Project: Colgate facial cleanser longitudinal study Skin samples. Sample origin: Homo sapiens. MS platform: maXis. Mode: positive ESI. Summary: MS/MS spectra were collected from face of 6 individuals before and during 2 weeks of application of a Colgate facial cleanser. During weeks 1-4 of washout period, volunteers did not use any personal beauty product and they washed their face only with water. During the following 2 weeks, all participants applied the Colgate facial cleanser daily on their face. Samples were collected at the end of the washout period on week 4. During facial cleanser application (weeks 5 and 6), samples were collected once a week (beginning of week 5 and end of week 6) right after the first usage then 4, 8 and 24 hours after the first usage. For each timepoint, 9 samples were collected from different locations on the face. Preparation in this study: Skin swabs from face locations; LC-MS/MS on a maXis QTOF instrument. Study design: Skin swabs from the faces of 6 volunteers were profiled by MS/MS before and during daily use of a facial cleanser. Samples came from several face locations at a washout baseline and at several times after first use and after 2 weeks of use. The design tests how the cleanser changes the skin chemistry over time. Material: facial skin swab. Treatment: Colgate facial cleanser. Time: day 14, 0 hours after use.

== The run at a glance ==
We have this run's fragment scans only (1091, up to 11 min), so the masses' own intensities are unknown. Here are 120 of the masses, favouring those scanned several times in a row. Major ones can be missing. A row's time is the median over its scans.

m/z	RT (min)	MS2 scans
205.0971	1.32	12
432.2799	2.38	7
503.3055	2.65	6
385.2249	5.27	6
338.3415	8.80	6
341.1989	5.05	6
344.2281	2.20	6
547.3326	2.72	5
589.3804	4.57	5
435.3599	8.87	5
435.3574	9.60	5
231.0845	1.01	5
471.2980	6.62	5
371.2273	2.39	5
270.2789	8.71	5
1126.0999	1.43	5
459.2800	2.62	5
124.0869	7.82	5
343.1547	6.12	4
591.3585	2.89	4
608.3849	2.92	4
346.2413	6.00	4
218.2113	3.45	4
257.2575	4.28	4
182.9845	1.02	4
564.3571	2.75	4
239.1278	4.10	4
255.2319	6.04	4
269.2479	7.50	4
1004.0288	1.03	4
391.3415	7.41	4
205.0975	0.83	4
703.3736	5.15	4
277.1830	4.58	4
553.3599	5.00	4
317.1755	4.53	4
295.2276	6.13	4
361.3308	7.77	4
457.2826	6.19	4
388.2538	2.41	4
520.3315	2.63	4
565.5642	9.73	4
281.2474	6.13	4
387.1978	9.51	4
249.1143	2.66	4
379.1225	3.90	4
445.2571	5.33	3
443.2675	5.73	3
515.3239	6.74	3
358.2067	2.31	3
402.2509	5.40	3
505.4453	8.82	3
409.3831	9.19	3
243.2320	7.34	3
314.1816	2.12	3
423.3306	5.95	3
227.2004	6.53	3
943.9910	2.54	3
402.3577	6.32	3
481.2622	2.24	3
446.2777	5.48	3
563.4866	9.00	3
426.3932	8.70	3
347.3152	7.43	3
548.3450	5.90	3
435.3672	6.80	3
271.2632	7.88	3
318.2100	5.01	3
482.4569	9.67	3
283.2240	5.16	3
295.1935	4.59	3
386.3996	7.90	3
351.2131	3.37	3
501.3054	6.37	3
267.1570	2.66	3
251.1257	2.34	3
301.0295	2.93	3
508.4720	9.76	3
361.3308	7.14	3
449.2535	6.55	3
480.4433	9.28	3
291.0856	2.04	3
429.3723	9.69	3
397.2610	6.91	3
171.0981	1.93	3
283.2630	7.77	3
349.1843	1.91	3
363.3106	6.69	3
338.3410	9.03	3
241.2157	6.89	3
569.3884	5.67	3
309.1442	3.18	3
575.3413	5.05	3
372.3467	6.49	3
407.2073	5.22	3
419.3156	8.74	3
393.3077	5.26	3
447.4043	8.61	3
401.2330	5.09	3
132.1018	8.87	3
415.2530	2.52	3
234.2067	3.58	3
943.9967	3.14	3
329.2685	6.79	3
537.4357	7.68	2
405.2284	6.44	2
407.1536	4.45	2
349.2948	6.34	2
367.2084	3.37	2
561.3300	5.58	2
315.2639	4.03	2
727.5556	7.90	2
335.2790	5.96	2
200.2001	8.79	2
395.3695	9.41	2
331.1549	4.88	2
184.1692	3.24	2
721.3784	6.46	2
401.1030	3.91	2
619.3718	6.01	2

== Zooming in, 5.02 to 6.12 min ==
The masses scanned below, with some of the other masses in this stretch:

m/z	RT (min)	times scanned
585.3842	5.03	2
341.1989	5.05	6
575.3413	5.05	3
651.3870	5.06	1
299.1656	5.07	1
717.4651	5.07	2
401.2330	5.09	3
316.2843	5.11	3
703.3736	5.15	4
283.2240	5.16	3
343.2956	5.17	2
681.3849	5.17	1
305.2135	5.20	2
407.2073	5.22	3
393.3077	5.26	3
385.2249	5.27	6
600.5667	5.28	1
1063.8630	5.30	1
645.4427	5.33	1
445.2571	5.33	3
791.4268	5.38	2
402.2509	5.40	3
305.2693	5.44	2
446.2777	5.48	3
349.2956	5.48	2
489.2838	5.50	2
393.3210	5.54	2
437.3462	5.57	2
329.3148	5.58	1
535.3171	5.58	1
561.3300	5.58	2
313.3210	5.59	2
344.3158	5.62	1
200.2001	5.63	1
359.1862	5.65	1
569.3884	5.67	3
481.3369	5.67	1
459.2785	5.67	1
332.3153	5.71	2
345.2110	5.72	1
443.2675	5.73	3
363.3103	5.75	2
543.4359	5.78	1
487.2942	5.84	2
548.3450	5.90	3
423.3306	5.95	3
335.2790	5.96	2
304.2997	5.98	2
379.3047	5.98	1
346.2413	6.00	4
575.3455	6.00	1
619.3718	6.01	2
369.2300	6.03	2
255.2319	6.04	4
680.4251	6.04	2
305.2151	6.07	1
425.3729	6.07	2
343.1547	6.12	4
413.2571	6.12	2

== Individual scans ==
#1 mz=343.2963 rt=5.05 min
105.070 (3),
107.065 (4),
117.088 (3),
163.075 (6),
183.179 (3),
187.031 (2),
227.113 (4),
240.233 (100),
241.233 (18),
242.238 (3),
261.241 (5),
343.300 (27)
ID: Composition C19H39N2O3+; not identified further. Likely class: Carboxylic acids and derivatives.
Assigned peaks:
  163.075 C10H11O2+
  240.233 C15H30NO+
  261.241 C15H33O3+ (C4H6N2 lost)

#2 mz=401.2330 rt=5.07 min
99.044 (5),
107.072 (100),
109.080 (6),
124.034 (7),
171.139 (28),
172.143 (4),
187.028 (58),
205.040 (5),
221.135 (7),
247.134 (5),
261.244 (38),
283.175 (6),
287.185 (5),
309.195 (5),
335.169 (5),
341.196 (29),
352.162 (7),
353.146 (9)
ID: Best ion formula, uncertain: C24H33O5+. This scan alone may not settle the call. Much of the strong signal is not assigned to this ion.

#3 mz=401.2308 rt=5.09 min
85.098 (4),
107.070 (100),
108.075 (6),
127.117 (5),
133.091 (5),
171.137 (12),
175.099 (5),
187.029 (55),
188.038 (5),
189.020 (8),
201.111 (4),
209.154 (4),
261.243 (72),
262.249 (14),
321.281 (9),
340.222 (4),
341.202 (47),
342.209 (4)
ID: Best ion formula, uncertain: C24H33O5+. This scan alone may not settle the call. Much of the strong signal is not assigned to this ion.

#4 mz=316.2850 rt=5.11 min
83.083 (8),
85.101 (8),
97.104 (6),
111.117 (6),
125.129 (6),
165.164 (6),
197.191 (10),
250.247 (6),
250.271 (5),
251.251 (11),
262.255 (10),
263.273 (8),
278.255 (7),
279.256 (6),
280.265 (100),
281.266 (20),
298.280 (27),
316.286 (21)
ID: Composition C18H38NO3+; not identified further.
Assigned peaks:
  85.101 C6H13+
  111.117 C8H15+
  165.164 C12H21+
  197.191 C13H25O+
  280.265 C18H34NO+ (2 H2O lost)
  316.286 C18H38NO3+ precursor

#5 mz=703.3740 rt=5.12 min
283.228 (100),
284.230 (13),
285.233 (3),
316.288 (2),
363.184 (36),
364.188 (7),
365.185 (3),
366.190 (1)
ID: Best ion formula, uncertain: C30H64NaO12S2+.
Assigned peaks:
  283.228 C17H31O3+

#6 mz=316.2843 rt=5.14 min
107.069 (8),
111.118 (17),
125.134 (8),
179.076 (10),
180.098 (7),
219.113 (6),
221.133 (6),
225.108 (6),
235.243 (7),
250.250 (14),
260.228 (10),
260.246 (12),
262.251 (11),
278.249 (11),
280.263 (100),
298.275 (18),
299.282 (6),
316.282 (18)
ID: Ion C18H38NO3+, likely [M+H]+ of C18H37NO3; structure open.
Assigned peaks:
  107.069 C4H11O3+
  111.118 C8H15+
  235.243 C17H31+
  262.251 C18H32N+ (3 H2O lost)
  280.263 C18H34NO+ (2 H2O lost)
  298.275 C18H36NO2+ (H2O lost)
  316.282 C18H38NO3+ precursor
Candidates for C18H37NO3 [M+H]+, with the chance of each:
  Prosopine, CC(O)CCCCCCCCCCC1CCC(O)C(CO)N1 10%
  not listed 90%

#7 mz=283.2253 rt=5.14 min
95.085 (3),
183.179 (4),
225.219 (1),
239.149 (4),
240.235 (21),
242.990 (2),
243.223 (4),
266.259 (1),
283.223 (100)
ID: Composition C15H32NaO3+; not identified further. Another ion of the same compound would help confirm this.

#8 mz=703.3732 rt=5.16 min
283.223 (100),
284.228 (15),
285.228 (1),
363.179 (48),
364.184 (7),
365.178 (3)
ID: Best ion formula, uncertain: C30H64NaO12S2+.
Assigned peaks:
  283.223 C15H32NaO3+

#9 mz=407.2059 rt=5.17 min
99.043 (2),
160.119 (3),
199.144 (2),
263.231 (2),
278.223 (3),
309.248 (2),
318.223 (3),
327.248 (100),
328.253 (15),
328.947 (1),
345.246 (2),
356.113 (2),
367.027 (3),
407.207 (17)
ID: Best ion formula, uncertain: C17H36NaO7S+.
Assigned peaks:
  327.248 C17H36NaO4+ (SO3 lost)
  407.207 C17H36NaO7S+ precursor
Candidates for C17H36O7S [M+Na]+, with the chance of each:
  2-[2-(2-undecoxyethoxy)ethoxy]ethyl hydrogen sulfate, CCCCCCCCCCCOCCOCCOCCOS(=O)(=O)O 14%
  not listed 86%

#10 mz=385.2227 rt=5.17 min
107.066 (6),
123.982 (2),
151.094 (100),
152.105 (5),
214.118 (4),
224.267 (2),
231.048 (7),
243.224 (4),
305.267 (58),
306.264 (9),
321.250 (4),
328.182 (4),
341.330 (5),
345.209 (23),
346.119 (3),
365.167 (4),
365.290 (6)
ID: Composition C17H37O7S+; not identified further. This scan alone may not settle the call. Much of the strong signal is not assigned to this ion.

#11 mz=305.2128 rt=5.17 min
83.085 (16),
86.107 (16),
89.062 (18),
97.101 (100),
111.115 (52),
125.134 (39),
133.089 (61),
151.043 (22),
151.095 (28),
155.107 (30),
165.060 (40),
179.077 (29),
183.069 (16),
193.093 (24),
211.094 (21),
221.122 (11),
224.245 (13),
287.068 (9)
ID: Best ion formula, uncertain: C19H29O3+. This scan alone may not settle the call. Much of the strong signal is not assigned to this ion.

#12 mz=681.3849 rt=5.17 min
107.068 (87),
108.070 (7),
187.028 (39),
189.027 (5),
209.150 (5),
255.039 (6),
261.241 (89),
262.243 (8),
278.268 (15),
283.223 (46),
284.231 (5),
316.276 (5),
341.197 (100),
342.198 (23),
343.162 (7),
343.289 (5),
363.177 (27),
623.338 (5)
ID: Best ion formula, uncertain: C30H65O12S2+. Another ion of the same compound would help confirm this.
Assigned peaks:
  187.028 C4H11O6S+
  261.241 C15H33O3+

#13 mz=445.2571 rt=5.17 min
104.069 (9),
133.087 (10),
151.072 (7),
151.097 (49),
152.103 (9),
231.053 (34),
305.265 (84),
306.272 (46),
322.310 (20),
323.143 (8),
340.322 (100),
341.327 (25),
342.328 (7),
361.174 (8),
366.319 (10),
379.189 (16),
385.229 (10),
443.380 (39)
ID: Fragments with one fitting formula: 104.069 C4H10NO2+.

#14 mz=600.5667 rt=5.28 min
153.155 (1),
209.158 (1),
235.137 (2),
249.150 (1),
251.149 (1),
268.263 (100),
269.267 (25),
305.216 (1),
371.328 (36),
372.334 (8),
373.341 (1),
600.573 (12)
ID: Candidate ion formulas, none certain: C40H74NO2+, score 0.23.

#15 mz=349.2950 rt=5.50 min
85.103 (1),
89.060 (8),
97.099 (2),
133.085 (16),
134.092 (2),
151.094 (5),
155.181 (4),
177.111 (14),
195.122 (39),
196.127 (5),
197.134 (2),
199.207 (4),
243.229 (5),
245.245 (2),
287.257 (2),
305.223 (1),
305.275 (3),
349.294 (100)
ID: Ion C19H41O5+, likely [M+H]+ of C19H40O5; structure open. Likely class: Organooxygen compounds.
Assigned peaks:
  195.122 C8H19O5+
  199.207 C13H27O+
  287.257 C17H35O3+ (C2H6O2 lost)
  349.294 C19H41O5+ precursor
Candidates for C19H40O5 [M+H]+, with the chance of each:
  2-[2-[2-(2-undecoxyethoxy)ethoxy]ethoxy]ethanol, CCCCCCCCCCCOCCOCCOCCOCCO 7%
  2-[2-[2-(2-undecan-2-yloxyethoxy)ethoxy]ethoxy]ethanol, CCCCCCCCCC(C)OCCOCCOCCOCCO 6%
  not listed 87%

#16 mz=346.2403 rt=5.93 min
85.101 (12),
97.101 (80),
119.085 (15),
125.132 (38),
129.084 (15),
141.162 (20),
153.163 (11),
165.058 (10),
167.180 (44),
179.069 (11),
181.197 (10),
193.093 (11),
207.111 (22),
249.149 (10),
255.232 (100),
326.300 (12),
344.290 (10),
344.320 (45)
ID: Best ion formula, uncertain: C18H36NO3S+.
Assigned peaks:
  85.101 C6H13+
  97.101 C7H13+
  119.085 C9H11+
  125.132 C9H17+
  153.163 C11H21+
  165.058 C6H13O3S+
  167.180 C12H23+
  255.232 C16H31O2+ (C2H5NOS lost)

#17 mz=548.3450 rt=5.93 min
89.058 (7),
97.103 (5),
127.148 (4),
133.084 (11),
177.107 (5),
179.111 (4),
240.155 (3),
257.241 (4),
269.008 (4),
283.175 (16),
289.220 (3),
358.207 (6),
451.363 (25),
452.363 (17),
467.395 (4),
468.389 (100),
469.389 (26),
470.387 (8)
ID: Best ion formula, uncertain: C24H54NO10S+.

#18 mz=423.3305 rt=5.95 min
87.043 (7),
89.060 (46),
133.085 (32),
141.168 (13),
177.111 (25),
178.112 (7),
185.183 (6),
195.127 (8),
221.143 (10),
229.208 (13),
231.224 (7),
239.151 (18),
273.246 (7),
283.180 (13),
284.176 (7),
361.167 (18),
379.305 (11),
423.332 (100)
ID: Ion C22H47O7+, likely [M+H]+ of C22H46O7; structure open.

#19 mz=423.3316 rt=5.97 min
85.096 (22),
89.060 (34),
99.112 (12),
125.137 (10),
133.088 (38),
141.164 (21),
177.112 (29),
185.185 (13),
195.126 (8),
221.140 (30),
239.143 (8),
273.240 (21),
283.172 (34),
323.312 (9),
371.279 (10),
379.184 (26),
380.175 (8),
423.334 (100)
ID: Best ion formula, uncertain: C22H47O7+. This scan alone may not settle the call.

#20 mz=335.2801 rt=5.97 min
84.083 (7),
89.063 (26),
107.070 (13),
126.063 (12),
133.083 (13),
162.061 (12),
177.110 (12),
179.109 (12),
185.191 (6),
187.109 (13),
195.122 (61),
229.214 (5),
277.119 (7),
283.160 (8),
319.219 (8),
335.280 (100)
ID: Best ion formula, uncertain: C18H39O5+.

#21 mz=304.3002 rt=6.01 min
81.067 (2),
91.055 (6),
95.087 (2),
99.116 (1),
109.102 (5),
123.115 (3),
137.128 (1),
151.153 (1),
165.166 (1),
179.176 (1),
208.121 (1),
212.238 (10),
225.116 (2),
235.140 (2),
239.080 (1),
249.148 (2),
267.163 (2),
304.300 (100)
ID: Composition C21H38N+; not identified further. Likely class: Benzene and substituted derivatives.
Assigned peaks:
  91.055 C7H7+
  99.116 C7H15+
  109.102 C8H13+
  212.238 C14H30N+ (C7H8 lost)
  304.300 C21H38N+ precursor

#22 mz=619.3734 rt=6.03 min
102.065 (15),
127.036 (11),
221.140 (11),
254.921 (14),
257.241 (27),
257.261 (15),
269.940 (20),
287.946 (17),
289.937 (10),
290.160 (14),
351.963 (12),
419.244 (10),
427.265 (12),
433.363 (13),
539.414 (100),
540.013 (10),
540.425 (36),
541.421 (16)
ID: Best ion formula, uncertain: C28H59O12S+. Another ion of the same compound would help confirm this. Much of the strong signal is not assigned to this ion.

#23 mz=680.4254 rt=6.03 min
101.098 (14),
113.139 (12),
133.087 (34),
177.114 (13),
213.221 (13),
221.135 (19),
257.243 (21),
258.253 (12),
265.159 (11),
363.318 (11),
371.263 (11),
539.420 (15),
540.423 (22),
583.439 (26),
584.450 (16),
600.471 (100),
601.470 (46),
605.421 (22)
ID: Best ion formula, uncertain: C30H66NO13S+. Another ion of the same compound would help confirm this.

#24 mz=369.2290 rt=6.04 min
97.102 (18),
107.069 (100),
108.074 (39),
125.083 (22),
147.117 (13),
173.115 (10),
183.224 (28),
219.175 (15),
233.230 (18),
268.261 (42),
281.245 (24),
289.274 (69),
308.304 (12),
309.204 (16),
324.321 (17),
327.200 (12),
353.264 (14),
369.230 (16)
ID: Best ion formula, uncertain: C17H37O6S+. This scan alone may not settle the call.

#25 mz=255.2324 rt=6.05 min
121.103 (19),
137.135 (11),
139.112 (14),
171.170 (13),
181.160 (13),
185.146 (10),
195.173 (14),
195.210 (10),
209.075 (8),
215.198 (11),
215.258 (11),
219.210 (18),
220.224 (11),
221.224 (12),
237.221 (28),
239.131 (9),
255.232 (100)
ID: Composition C16H31O2+; not identified further.

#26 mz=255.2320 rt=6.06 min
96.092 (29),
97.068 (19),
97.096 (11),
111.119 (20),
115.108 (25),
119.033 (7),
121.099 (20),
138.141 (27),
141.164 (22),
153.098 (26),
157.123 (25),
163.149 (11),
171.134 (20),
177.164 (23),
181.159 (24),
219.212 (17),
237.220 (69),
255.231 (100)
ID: Tentatively the lipid FA 16:1 (C16H30O2, [M+H]+).
Assigned peaks:
  141.164 C10H21+
  157.123 C9H17O2+ (C7H14 lost)
  177.164 C13H21+
  181.159 C12H21O+ (C4H10O lost)
  237.220 C16H29O+ (H2O lost)
  255.231 C16H31O2+ precursor

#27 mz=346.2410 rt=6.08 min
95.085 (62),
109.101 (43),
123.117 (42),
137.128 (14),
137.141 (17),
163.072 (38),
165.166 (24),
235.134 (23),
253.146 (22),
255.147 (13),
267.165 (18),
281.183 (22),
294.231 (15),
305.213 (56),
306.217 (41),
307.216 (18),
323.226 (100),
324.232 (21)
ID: Best ion formula, uncertain: C18H36NO3S+. This scan alone may not settle the call. Much of the strong signal is not assigned to this ion.

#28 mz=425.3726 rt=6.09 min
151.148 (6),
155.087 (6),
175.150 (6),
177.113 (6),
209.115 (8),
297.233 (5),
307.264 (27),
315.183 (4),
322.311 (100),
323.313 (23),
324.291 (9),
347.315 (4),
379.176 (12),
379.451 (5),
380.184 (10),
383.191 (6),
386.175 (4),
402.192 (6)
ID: Ion C25H49N2O3+, likely [M+H]+ of C25H48N2O3; structure open. Likely class: Carboxylic acids and derivatives.
Assigned peaks:
  151.148 C11H19+
  307.264 C20H35O2+
  322.311 C21H40NO+
  324.291 C20H38NO2+
Candidates, with the chance of each:
  CCCCCCCCC=CCCCCCCCC(=O)NCCC[N+](C)(C)CC(=O)[O-] as [M+H]+ 38%
  CCCCCCCCC=CCCCCCCCC(=O)NCCC[N+](C)(C)CC(=O)O as [M]+ 11%
  not listed 51%

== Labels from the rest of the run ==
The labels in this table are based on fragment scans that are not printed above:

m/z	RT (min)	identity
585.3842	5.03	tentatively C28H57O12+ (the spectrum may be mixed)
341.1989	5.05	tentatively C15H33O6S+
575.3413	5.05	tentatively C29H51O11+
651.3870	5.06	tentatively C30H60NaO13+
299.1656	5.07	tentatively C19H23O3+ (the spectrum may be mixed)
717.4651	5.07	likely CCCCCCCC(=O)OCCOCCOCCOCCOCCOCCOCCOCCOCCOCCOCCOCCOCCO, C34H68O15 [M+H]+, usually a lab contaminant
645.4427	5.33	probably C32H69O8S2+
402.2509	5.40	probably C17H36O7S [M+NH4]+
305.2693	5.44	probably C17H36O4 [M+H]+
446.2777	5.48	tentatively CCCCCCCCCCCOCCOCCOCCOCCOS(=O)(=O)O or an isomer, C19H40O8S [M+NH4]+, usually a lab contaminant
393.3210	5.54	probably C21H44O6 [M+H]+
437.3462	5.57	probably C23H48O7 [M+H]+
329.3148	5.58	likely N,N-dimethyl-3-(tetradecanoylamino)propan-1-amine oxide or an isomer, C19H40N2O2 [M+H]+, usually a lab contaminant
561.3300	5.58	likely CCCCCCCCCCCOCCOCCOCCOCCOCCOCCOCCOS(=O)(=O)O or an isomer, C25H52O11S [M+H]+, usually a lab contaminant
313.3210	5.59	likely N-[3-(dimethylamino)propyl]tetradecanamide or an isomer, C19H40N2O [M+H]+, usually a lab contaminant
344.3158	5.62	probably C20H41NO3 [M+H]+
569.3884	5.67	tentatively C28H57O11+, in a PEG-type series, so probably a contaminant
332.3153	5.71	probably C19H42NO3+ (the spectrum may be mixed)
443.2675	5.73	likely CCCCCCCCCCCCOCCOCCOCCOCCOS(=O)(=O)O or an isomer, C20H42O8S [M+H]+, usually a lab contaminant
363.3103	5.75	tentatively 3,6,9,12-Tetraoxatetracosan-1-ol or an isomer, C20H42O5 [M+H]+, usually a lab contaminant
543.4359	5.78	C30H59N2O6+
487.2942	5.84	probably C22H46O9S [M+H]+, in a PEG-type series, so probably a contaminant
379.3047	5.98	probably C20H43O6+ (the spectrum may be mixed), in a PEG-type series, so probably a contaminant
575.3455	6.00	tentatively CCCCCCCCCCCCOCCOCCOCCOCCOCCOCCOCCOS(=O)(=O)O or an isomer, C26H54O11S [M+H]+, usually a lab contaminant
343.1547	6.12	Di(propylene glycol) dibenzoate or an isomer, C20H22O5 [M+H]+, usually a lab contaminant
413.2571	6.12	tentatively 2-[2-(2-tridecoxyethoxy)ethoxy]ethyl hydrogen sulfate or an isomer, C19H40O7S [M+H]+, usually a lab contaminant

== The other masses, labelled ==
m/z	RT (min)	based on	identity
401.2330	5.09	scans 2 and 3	tentatively C24H33O5+ (the spectrum may be mixed)
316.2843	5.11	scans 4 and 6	probably C18H37NO3 [M+H]+
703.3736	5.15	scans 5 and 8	tentatively C30H64NaO12S2+
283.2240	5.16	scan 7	probably C15H32NaO3+
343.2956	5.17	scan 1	C19H39N2O3+
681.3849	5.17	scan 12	tentatively C30H65O12S2+
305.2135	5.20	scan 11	tentatively C19H29O3+ (the spectrum may be mixed)
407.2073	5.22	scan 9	tentatively C17H36NaO7S+
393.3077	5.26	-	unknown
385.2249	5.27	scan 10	probably C17H37O7S+ (the spectrum may be mixed)
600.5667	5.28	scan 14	unknown
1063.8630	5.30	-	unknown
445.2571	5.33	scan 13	unknown
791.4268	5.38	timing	probably [2M+Na]+ of the molecule that gives 402.2509 (C17H36O7S)
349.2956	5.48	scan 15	probably C19H40O5 [M+H]+
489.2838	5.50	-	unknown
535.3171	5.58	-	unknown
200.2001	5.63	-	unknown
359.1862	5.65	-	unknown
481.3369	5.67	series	likely a PEG-type polymer or detergent, one of a series 44.026 Da apart in neutral mass
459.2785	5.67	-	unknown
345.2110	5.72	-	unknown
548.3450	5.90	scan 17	tentatively C24H54NO10S+
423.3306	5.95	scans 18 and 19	probably C22H46O7 [M+H]+, in a PEG-type series, so probably a contaminant
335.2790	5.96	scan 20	tentatively C18H39O5+, in a PEG-type series, so probably a contaminant
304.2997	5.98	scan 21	C21H38N+
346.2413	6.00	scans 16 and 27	tentatively C18H36NO3S+
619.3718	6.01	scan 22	tentatively C28H59O12S+ (the spectrum may be mixed), in a PEG-type series, so probably a contaminant
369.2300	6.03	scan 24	tentatively C17H37O6S+, in a PEG-type series, so probably a contaminant
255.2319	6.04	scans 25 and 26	tentatively FA 16:1, C16H30O2 [M+H]+
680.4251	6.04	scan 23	tentatively C30H66NO13S+
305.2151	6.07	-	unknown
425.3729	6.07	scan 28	probably C25H48N2O3 [M+H]+

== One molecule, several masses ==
- At 5.40 min, 2 masses probably come from one molecule, C17H36O7S: 402.2509 [M+NH4]+ and 791.4268 [2M+Na]+.